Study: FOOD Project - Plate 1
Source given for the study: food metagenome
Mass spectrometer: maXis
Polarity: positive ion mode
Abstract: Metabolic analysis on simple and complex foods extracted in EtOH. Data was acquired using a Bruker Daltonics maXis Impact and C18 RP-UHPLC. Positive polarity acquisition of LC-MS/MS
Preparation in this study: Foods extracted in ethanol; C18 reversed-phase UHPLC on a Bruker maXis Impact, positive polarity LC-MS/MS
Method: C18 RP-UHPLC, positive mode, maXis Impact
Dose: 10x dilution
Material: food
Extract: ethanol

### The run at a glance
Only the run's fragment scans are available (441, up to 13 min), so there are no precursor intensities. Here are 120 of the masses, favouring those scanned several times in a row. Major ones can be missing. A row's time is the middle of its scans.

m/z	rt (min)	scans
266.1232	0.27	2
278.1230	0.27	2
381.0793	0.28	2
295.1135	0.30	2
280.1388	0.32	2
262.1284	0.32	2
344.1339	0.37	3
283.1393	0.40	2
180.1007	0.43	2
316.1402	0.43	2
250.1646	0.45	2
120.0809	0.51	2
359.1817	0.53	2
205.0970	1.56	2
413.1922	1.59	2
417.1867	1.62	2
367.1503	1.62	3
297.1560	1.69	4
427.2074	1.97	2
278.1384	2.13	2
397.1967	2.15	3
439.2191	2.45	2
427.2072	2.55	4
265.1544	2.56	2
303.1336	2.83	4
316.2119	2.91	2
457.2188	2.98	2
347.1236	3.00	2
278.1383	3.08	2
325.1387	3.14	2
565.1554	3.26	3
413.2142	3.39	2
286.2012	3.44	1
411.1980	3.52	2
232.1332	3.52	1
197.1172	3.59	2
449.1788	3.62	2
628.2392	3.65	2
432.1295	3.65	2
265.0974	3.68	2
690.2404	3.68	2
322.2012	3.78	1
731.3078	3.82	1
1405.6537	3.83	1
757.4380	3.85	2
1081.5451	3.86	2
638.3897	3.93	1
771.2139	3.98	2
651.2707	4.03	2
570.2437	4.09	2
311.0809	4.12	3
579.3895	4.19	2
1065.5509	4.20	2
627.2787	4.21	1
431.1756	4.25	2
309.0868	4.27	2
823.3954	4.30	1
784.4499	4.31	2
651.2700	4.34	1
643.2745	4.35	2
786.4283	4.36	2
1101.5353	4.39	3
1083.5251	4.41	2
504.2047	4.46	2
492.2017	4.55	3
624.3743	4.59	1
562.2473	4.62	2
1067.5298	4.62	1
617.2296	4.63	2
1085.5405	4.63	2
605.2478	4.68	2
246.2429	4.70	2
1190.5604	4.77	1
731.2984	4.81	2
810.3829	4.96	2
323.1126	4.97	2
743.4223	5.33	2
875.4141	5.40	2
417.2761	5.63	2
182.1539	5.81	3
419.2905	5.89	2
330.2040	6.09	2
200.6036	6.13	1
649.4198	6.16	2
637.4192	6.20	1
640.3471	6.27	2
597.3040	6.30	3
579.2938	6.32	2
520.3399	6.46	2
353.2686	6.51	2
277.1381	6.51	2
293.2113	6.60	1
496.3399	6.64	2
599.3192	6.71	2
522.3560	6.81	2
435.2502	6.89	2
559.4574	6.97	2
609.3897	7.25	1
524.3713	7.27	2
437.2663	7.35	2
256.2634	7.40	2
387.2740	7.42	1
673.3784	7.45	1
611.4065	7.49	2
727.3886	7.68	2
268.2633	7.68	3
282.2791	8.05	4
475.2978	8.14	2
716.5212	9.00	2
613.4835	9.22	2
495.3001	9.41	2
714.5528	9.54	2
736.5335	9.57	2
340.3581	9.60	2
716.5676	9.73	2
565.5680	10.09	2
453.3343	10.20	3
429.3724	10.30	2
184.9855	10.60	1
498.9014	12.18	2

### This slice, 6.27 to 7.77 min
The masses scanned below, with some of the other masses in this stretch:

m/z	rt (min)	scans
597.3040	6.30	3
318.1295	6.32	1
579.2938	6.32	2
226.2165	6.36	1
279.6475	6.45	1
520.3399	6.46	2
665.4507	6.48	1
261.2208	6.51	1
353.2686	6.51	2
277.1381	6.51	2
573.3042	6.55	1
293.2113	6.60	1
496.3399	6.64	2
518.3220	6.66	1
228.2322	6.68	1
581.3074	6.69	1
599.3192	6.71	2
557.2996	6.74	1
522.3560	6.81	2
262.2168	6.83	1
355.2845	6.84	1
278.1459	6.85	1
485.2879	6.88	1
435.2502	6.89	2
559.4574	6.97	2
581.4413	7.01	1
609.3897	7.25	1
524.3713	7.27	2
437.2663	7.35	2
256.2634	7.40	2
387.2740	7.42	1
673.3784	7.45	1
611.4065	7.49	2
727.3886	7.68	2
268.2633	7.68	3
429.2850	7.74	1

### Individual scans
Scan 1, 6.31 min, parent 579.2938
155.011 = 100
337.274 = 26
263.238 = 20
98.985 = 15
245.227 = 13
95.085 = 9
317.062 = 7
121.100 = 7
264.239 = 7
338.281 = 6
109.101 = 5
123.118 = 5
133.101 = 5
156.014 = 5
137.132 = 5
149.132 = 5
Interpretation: Tentative composition C27H48O11P+. Estimated probability 0.81.
Peak assignments: 95.085 C7H11+ | 98.985 H4O4P+ | 109.101 C8H13+ | 133.101 C10H13+ | 137.132 C10H17+ | 149.132 C11H17+ | 155.011 C3H8O5P+ | 245.227 C18H29+ | 337.274 C21H37O3+

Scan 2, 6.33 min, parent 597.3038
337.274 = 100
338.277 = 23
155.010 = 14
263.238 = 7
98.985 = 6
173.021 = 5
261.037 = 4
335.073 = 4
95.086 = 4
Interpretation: A weak lead: LPI 18:2, C27H49O12P, [M+H]+. Estimated probability 0.67.
Peak assignments: 95.086 C7H11+ | 98.985 H4O4P+ | 155.010 C3H8O5P+ | 173.021 C3H10O6P+ | 261.037 C6H14O9P+ | 337.274 C21H37O3+

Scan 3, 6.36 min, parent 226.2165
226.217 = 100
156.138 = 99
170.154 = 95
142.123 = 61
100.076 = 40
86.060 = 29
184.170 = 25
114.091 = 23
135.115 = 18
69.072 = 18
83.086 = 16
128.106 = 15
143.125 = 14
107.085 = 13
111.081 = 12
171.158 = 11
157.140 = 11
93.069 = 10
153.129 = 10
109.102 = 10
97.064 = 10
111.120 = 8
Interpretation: A weak lead: FA 10:1 amide of isobutylamine, C14H27NO, [M+H]+. Estimated probability 0.62.
Peak assignments: 83.086 C6H11+ | 86.060 C4H8NO+ | 97.064 C6H9O+ | 100.076 C5H10NO+ | 107.085 C8H11+ | 109.102 C8H13+ | 111.081 C7H11O+ | 114.091 C6H12NO+ | 128.106 C7H14NO+ (C7H14 lost) | 142.123 C8H16NO+ (C6H12 lost) | 156.138 C9H18NO+ (C5H10 lost) | 170.154 C10H20NO+ (C4H8 lost) | 184.170 C11H22NO+ (C3H6 lost) | 226.217 C14H28NO+ precursor

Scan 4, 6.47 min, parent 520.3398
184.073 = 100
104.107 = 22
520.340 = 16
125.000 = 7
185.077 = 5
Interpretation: lysophosphatidylcholine; LPC 18:2; C26H50NO7P; [M+H]+.
Peak assignments: 104.107 C5H14NO+ | 125.000 C2H6O4P+ | 184.073 C5H15NO4P+ | 520.340 C26H51NO7P+ precursor

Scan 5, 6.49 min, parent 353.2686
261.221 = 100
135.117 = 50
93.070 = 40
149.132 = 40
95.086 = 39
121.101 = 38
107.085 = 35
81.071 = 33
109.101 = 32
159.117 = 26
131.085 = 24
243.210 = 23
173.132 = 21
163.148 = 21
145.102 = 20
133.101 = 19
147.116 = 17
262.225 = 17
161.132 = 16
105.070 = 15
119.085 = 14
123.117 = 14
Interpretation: Ion formula C21H37O4+; adduct and structure open. Estimated probability 1.00.
Peak assignments: 81.071 C6H9+ | 93.070 C7H9+ | 95.086 C7H11+ | 105.070 C8H9+ | 107.085 C8H11+ | 109.101 C8H13+ | 119.085 C9H11+ | 121.101 C9H13+ | 123.117 C9H15+ | 131.085 C10H11+ | 133.101 C10H13+ | 135.117 C10H15+ | 145.102 C11H13+ | 147.116 C11H15+ | 149.132 C11H17+ | 159.117 C12H15+ | 161.132 C12H17+ | 163.148 C12H19+ | 173.132 C13H17+ | 261.221 C18H29O+ (C3H8O3 lost)

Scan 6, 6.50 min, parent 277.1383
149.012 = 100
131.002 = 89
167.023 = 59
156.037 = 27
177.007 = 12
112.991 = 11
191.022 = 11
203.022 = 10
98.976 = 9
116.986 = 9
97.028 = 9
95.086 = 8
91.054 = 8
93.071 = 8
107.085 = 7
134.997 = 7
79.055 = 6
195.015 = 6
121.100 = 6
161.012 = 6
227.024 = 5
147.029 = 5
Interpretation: Probably not a sample metabolite as such: calcium adduct ion, CaC11H27NO2S+. Estimated probability 0.58.

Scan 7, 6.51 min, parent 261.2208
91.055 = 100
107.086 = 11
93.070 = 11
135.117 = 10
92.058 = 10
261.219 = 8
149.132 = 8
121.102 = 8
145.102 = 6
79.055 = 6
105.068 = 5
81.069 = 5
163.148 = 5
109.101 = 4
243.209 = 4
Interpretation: Tentative composition C18H29O+. Estimated probability 0.70.
Peak assignments: 81.069 C6H9+ | 91.055 C7H7+ | 93.070 C7H9+ | 107.086 C8H11+ | 109.101 C8H13+ | 121.102 C9H13+ | 135.117 C10H15+ | 145.102 C11H13+ | 149.132 C11H17+ | 163.148 C12H19+ (C6H10O lost) | 261.219 C18H29O+ precursor

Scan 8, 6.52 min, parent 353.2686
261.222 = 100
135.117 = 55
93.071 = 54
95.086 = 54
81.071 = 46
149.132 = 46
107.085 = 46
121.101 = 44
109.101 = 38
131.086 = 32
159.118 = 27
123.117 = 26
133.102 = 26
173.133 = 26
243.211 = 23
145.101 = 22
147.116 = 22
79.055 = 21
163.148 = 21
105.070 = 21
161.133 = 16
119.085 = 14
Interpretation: Ion formula C21H37O4+; adduct and structure open. Estimated probability 1.00. Likely class: Fatty Acyls.
Peak assignments: 79.055 C6H7+ | 81.071 C6H9+ | 93.071 C7H9+ | 95.086 C7H11+ | 105.070 C8H9+ | 107.085 C8H11+ | 109.101 C8H13+ | 119.085 C9H11+ | 121.101 C9H13+ | 123.117 C9H15+ | 131.086 C10H11+ | 133.102 C10H13+ | 135.117 C10H15+ | 145.101 C11H13+ | 147.116 C11H15+ | 149.132 C11H17+ | 159.118 C12H15+ | 161.133 C12H17+ | 163.148 C12H19+ | 173.133 C13H17+ | 243.211 C18H27+ | 261.222 C18H29O+ (C3H8O3 lost)

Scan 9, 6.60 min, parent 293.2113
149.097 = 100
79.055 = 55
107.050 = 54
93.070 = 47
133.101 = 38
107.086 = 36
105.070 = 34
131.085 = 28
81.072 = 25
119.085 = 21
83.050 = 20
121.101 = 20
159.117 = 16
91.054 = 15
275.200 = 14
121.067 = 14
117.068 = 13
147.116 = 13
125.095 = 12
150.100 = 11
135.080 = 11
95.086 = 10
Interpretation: Likely formula C18H28O3 ([M+H]+, ion C18H29O3+). Estimated probability 0.75.
Peak assignments: 79.055 C6H7+ | 83.050 C5H7O+ | 91.054 C7H7+ | 93.070 C7H9+ | 95.086 C7H11+ | 105.070 C8H9+ | 107.050 C7H7O+ | 107.086 C8H11+ | 119.085 C9H11+ | 121.101 C9H13+ | 125.095 C8H13O+ | 133.101 C10H13+ | 135.080 C9H11O+ | 147.116 C11H15+ | 149.097 C10H13O+ | 159.117 C12H15+ | 275.200 C18H27O2+ (H2O lost)

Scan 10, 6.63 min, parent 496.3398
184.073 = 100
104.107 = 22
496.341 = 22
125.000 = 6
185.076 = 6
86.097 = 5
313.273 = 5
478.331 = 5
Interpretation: LPC 16:0, C24H50NO7P, [M+H]+; lysophosphatidylcholine by its class-specific fragments.
Peak assignments: 86.097 C5H12N+ | 104.107 C5H14NO+ | 125.000 C2H6O4P+ | 184.073 C5H15NO4P+ | 313.273 C19H37O3+ | 478.331 C24H49NO6P+ (H2O lost) | 496.341 C24H51NO7P+ precursor

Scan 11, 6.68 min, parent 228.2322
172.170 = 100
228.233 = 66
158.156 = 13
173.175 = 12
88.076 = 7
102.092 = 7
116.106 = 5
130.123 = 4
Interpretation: Tentatively N-butyldecanamide, CCCCCCCCCC(=O)NCCCC or a related isomer (C14H29NO, [M+H]+). Estimated probability 0.50.
Peak assignments: 88.076 C4H10NO+ | 102.092 C5H12NO+ | 116.106 C6H14NO+ | 130.123 C7H16NO+ (C7H14 lost) | 172.170 C10H22NO+ (C4H8 lost) | 228.233 C14H30NO+ precursor
Candidates for C14H29NO [M+H]+, with the chance of each: N-butyldecanamide, CCCCCCCCCC(=O)NCCCC, p=0.23 | not listed, p=0.77

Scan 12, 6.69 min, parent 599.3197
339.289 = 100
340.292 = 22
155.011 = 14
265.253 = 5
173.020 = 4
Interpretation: Likely formula C27H51O12P ([M+H]+, ion C27H52O12P+). Estimated probability 0.99.
Peak assignments: 155.011 C3H8O5P+ | 265.253 C18H33O+ | 339.289 C21H39O3+

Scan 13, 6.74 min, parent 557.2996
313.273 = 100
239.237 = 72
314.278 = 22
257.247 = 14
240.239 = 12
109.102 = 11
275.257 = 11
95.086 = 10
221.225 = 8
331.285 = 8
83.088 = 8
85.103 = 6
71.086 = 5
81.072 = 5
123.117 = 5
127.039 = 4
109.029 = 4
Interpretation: A weak lead: SQMG 16:0, C25H48O11S, [M+H]+. Estimated probability 0.66.
Peak assignments: 71.086 C5H11+ | 95.086 C7H11+ | 109.029 C6H5O2+ | 109.102 C8H13+ | 123.117 C9H15+ | 127.039 C6H7O3+ | 239.237 C16H31O+ | 313.273 C19H37O3+ | 331.285 C19H39O4+

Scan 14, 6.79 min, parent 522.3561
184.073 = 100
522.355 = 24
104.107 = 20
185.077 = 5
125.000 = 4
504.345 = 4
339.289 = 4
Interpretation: lysophosphatidylcholine; LPC 18:1; C26H52NO7P; [M+H]+.
Peak assignments: 104.107 C5H14NO+ | 125.000 C2H6O4P+ | 184.073 C5H15NO4P+ | 339.289 C21H39O3+ | 504.345 C26H51NO6P+ (H2O lost) | 522.355 C26H53NO7P+ precursor

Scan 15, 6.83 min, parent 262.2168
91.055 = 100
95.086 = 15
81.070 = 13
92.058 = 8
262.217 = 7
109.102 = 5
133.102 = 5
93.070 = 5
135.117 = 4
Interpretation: Ion formula C17H28NO+; adduct and structure open. Estimated probability 0.97.
Peak assignments: 81.070 C6H9+ | 91.055 C7H7+ | 93.070 C7H9+ | 95.086 C7H11+ | 109.102 C8H13+ | 133.102 C10H13+ | 135.117 C10H15+ | 262.217 C17H28NO+ precursor

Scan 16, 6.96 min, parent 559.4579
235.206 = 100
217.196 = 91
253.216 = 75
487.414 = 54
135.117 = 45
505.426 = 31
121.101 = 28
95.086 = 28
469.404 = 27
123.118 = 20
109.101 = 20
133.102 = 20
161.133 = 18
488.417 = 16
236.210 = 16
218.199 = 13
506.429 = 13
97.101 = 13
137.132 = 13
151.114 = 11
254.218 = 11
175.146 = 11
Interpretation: Likely formula C32H62O7 ([M+H]+, ion C32H63O7+). Estimated probability 0.94.
Peak assignments: 95.086 C7H11+ | 97.101 C7H13+ | 109.101 C8H13+ | 121.101 C9H13+ | 123.118 C9H15+ | 133.102 C10H13+ | 135.117 C10H15+ | 137.132 C10H17+ | 161.133 C12H17+ | 217.196 C16H25+ | 235.206 C16H27O+ | 253.216 C16H29O2+ | 469.404 C32H53O2+ | 487.414 C32H55O3+ | 505.426 C32H57O4+ (3 H2O lost)
Candidates for C32H62O7 [M+H]+, with the chance of each: O=C(O)CCCCCCCCC(O)CCCCCCOC(=O)CCCCCCCCC(O)CCCCCCO, p=0.17 | O=C(O)CCCCCCCCC(CCCCCCO)OC(=O)CCCCCCCCC(O)CCCCCCO, p=0.06 | not listed, p=0.77

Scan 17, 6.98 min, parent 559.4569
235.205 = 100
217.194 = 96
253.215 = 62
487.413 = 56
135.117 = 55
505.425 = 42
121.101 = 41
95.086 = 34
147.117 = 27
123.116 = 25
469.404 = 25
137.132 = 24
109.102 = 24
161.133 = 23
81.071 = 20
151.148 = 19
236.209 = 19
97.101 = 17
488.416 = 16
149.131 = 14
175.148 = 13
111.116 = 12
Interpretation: Likely formula C32H62O7 ([M+H]+, ion C32H63O7+). Estimated probability 0.95.
Peak assignments: 81.071 C6H9+ | 95.086 C7H11+ | 97.101 C7H13+ | 109.102 C8H13+ | 121.101 C9H13+ | 123.116 C9H15+ | 135.117 C10H15+ | 137.132 C10H17+ | 147.117 C11H15+ | 151.148 C11H19+ | 161.133 C12H17+ | 175.148 C13H19+ | 469.404 C32H53O2+ | 505.425 C32H57O4+ (3 H2O lost)
Candidates for C32H62O7 [M+H]+, with the chance of each: O=C(O)CCCCCCCCC(O)CCCCCCOC(=O)CCCCCCCCC(O)CCCCCCO, p=0.17 | O=C(O)CCCCCCCCC(CCCCCCO)OC(=O)CCCCCCCCC(O)CCCCCCO, p=0.06 | not listed, p=0.77

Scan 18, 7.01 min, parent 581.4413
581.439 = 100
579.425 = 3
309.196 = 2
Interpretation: Appears at about the same time as scan 16, and together they fit one molecule, C32H62O7, as [M+H]+ there and [M+Na]+ here. The ion is then C32H62NaO7+.

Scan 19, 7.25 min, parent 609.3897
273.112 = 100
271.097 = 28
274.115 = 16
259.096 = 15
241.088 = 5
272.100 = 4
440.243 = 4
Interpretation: Tentatively COc1cc(CNC(=O)CCCCC=CC(C)C)cc(-c2cc(CNC(=O)CCCCC=CC(C)C)cc(OC)c2O)c1O (C36H52N2O6, [M+H]+). Estimated probability 0.54.
Peak assignments: 259.096 C15H15O4+ | 271.097 C16H15O4+ | 273.112 C16H17O4+ | 440.243 C26H34NO5+
Candidates for C36H52N2O6 [M+H]+, with the chance of each: COc1cc(CNC(=O)CCCCC=CC(C)C)cc(-c2cc(CNC(=O)CCCCC=CC(C)C)cc(OC)c2O)c1O, p=0.54 | COc1c(O)ccc(CNC(=O)CCCCC=CC(C)C)c1-c1c(CNC(=O)CCCCC=CC(C)C)ccc(O)c1OC, p=0.06 | COc1cc(CNC(=O)CCCCC=CC(C)C)cc(-c2c(CNC(=O)CCCCC=CC(C)C)ccc(O)c2OC)c1O, p=0.06 | COc1cc(CNC(=O)CCCCC=CC(C)C)ccc1Oc1cc(CNC(=O)CCCCC=CC(C)C)cc(OC)c1O, p=0.05 | not listed, p=0.29

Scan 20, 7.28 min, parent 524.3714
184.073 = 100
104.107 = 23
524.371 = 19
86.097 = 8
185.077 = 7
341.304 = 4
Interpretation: Level 3: LPC 18:0 | C26H54NO7P | [M+H]+.
Peak assignments: 86.097 C5H12N+ | 104.107 C5H14NO+ | 184.073 C5H15NO4P+ | 524.371 C26H55NO7P+ precursor

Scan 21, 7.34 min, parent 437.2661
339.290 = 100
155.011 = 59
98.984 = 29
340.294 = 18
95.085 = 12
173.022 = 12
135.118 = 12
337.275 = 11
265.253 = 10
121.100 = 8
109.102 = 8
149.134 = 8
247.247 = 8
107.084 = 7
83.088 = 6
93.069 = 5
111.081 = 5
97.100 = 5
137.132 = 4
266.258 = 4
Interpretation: Tentative: LPA 18:1 (C21H41O7P, [M+H]+).
Peak assignments: 93.069 C7H9+ | 95.085 C7H11+ | 97.100 C7H13+ | 98.984 H4O4P+ | 109.102 C8H13+ | 111.081 C7H11O+ | 135.118 C10H15+ | 137.132 C10H17+ | 149.134 C11H17+ | 155.011 C3H8O5P+ | 265.253 C18H33O+ | 339.290 C21H39O3+ (H3PO4 lost)

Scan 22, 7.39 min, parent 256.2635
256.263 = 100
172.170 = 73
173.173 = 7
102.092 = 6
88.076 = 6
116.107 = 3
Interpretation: Tentatively N-hexyldecanamide, CCCCCCCCCC(=O)NCCCCCC (C16H33NO, [M+H]+). Estimated probability 0.70.
Peak assignments: 88.076 C4H10NO+ | 102.092 C5H12NO+ | 116.107 C6H14NO+ | 172.170 C10H22NO+ (C6H12 lost) | 256.263 C16H34NO+ precursor
Candidates for C16H33NO [M+H]+, with the chance of each: N-hexyldecanamide, CCCCCCCCCC(=O)NCCCCCC, p=0.70 | not listed, p=0.30

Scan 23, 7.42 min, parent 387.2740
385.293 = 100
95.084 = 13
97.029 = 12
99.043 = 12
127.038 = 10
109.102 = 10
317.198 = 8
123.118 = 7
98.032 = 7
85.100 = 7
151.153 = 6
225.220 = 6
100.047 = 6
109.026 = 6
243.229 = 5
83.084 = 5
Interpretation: Small ions: 123.118 C9H15+, 97.029 C5H5O2+.

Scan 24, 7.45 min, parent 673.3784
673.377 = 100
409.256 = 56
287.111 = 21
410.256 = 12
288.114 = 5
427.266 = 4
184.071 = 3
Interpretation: Likely formula C32H58O13 ([M+Na]+, ion C32H58NaO13+). Estimated probability 0.76.
Peak assignments: 287.111 C11H20NaO7+ | 409.256 C21H38NaO6+ | 427.266 C21H40NaO7+ | 673.377 C32H58NaO13+ precursor

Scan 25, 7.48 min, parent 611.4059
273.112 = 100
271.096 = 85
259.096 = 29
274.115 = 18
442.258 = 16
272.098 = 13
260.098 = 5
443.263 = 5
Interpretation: [M+H]+ of C36H54N2O6, probably 6'',7''-dihydro-5',5'''-dicapsaicin, COc1cc(CNC(=O)CCCCC=CC(C)C)cc(-c2cc(CNC(=O)CCCCCCC(C)C)cc(OC)c2O)c1O. Estimated probability 0.72.
Peak assignments: 259.096 C15H15O4+ | 271.096 C16H15O4+ | 273.112 C16H17O4+ | 442.258 C26H36NO5+
Candidates for C36H54N2O6 [M+H]+, with the chance of each: 6'',7''-dihydro-5',5'''-dicapsaicin, COc1cc(CNC(=O)CCCCC=CC(C)C)cc(-c2cc(CNC(=O)CCCCCCC(C)C)cc(OC)c2O)c1O, p=0.72 | not listed, p=0.28

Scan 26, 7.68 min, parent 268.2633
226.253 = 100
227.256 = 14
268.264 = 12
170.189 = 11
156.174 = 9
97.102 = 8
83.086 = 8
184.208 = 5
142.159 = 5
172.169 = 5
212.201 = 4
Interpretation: Tentative composition C17H34NO+. This spectrum alone may not be enough to confirm it. Estimated probability 0.80.
Peak assignments: 83.086 C6H11+ | 97.102 C7H13+ | 142.159 C9H20N+ | 156.174 C10H22N+ | 172.169 C10H22NO+ (C7H12 lost) | 212.201 C13H26NO+ (C4H8 lost) | 226.253 C15H32N+ (C2H2O lost) | 268.264 C17H34NO+ precursor

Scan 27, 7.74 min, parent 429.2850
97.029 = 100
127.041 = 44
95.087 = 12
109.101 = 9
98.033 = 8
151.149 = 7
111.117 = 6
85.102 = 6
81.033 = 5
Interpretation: Small ions: 111.117 C8H15+, 97.029 C5H5O2+, 85.102 C6H13+.

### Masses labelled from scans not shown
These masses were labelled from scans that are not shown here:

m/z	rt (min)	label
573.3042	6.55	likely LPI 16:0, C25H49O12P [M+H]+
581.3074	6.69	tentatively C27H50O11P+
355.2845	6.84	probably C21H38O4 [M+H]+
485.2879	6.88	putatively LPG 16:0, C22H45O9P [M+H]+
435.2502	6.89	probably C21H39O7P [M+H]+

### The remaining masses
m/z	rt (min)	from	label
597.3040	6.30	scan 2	tentatively LPI 18:2, C27H49O12P [M+H]+
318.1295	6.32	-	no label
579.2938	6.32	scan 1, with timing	probably [M+H-H2O]+ of the molecule that gives 597.3040 (tentatively LPI 18:2)
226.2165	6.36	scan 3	tentatively FA 10:1 amide of isobutylamine, C14H27NO [M+H]+
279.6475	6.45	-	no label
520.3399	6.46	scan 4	LPC 18:2, C26H50NO7P [M+H]+
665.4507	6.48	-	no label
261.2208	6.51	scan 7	tentatively C18H29O+
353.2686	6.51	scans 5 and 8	C21H37O4+
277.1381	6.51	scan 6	probably a calcium adduct ion
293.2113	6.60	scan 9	probably C18H28O3 [M+H]+
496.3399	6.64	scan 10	LPC 16:0, C24H50NO7P [M+H]+
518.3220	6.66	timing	probably [M+Na]+ of the molecule that gives 496.3399 (LPC 16:0)
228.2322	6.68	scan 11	tentatively N-butyldecanamide or an isomer, C14H29NO [M+H]+
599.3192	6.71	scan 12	probably C27H51O12P [M+H]+
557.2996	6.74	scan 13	tentatively SQMG 16:0, C25H48O11S [M+H]+
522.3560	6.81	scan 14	LPC 18:1, C26H52NO7P [M+H]+
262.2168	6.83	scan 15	C17H28NO+
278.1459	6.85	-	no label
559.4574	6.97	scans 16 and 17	probably C32H62O7 [M+H]+
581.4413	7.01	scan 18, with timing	probably [M+Na]+ of the molecule that gives 559.4574 (C32H62O7)
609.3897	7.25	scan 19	tentatively COc1cc(CNC(=O)CCCCC=CC(C)C)cc(-c2cc(CNC(=O)CCCCC=CC(C)C)cc(OC)c2O)c1O, C36H52N2O6 [M+H]+
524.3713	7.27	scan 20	LPC 18:0, C26H54NO7P [M+H]+
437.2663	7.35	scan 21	tentatively LPA 18:1 or an isomer, C21H41O7P [M+H]+
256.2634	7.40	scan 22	tentatively N-hexyldecanamide, C16H33NO [M+H]+
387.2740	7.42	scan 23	no label
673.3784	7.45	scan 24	probably C32H58O13 [M+Na]+
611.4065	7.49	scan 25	likely 6'',7''-dihydro-5',5'''-dicapsaicin, C36H54N2O6 [M+H]+
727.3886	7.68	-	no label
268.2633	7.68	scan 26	tentatively C17H34NO+
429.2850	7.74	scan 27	no label

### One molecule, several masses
- At 6.30 min, 2 masses probably come from one molecule, tentatively LPI 18:2 (C27H49O12P): 597.3040 [M+H]+ and 579.2938 [M+H-H2O]+.
- At 6.64 min, 2 masses probably come from one molecule, LPC 16:0 (C24H50NO7P): 496.3399 [M+H]+ and 518.3220 [M+Na]+.
- At 6.97 min, 2 masses probably come from one molecule, C32H62O7: 559.4574 [M+H]+ and 581.4413 [M+Na]+.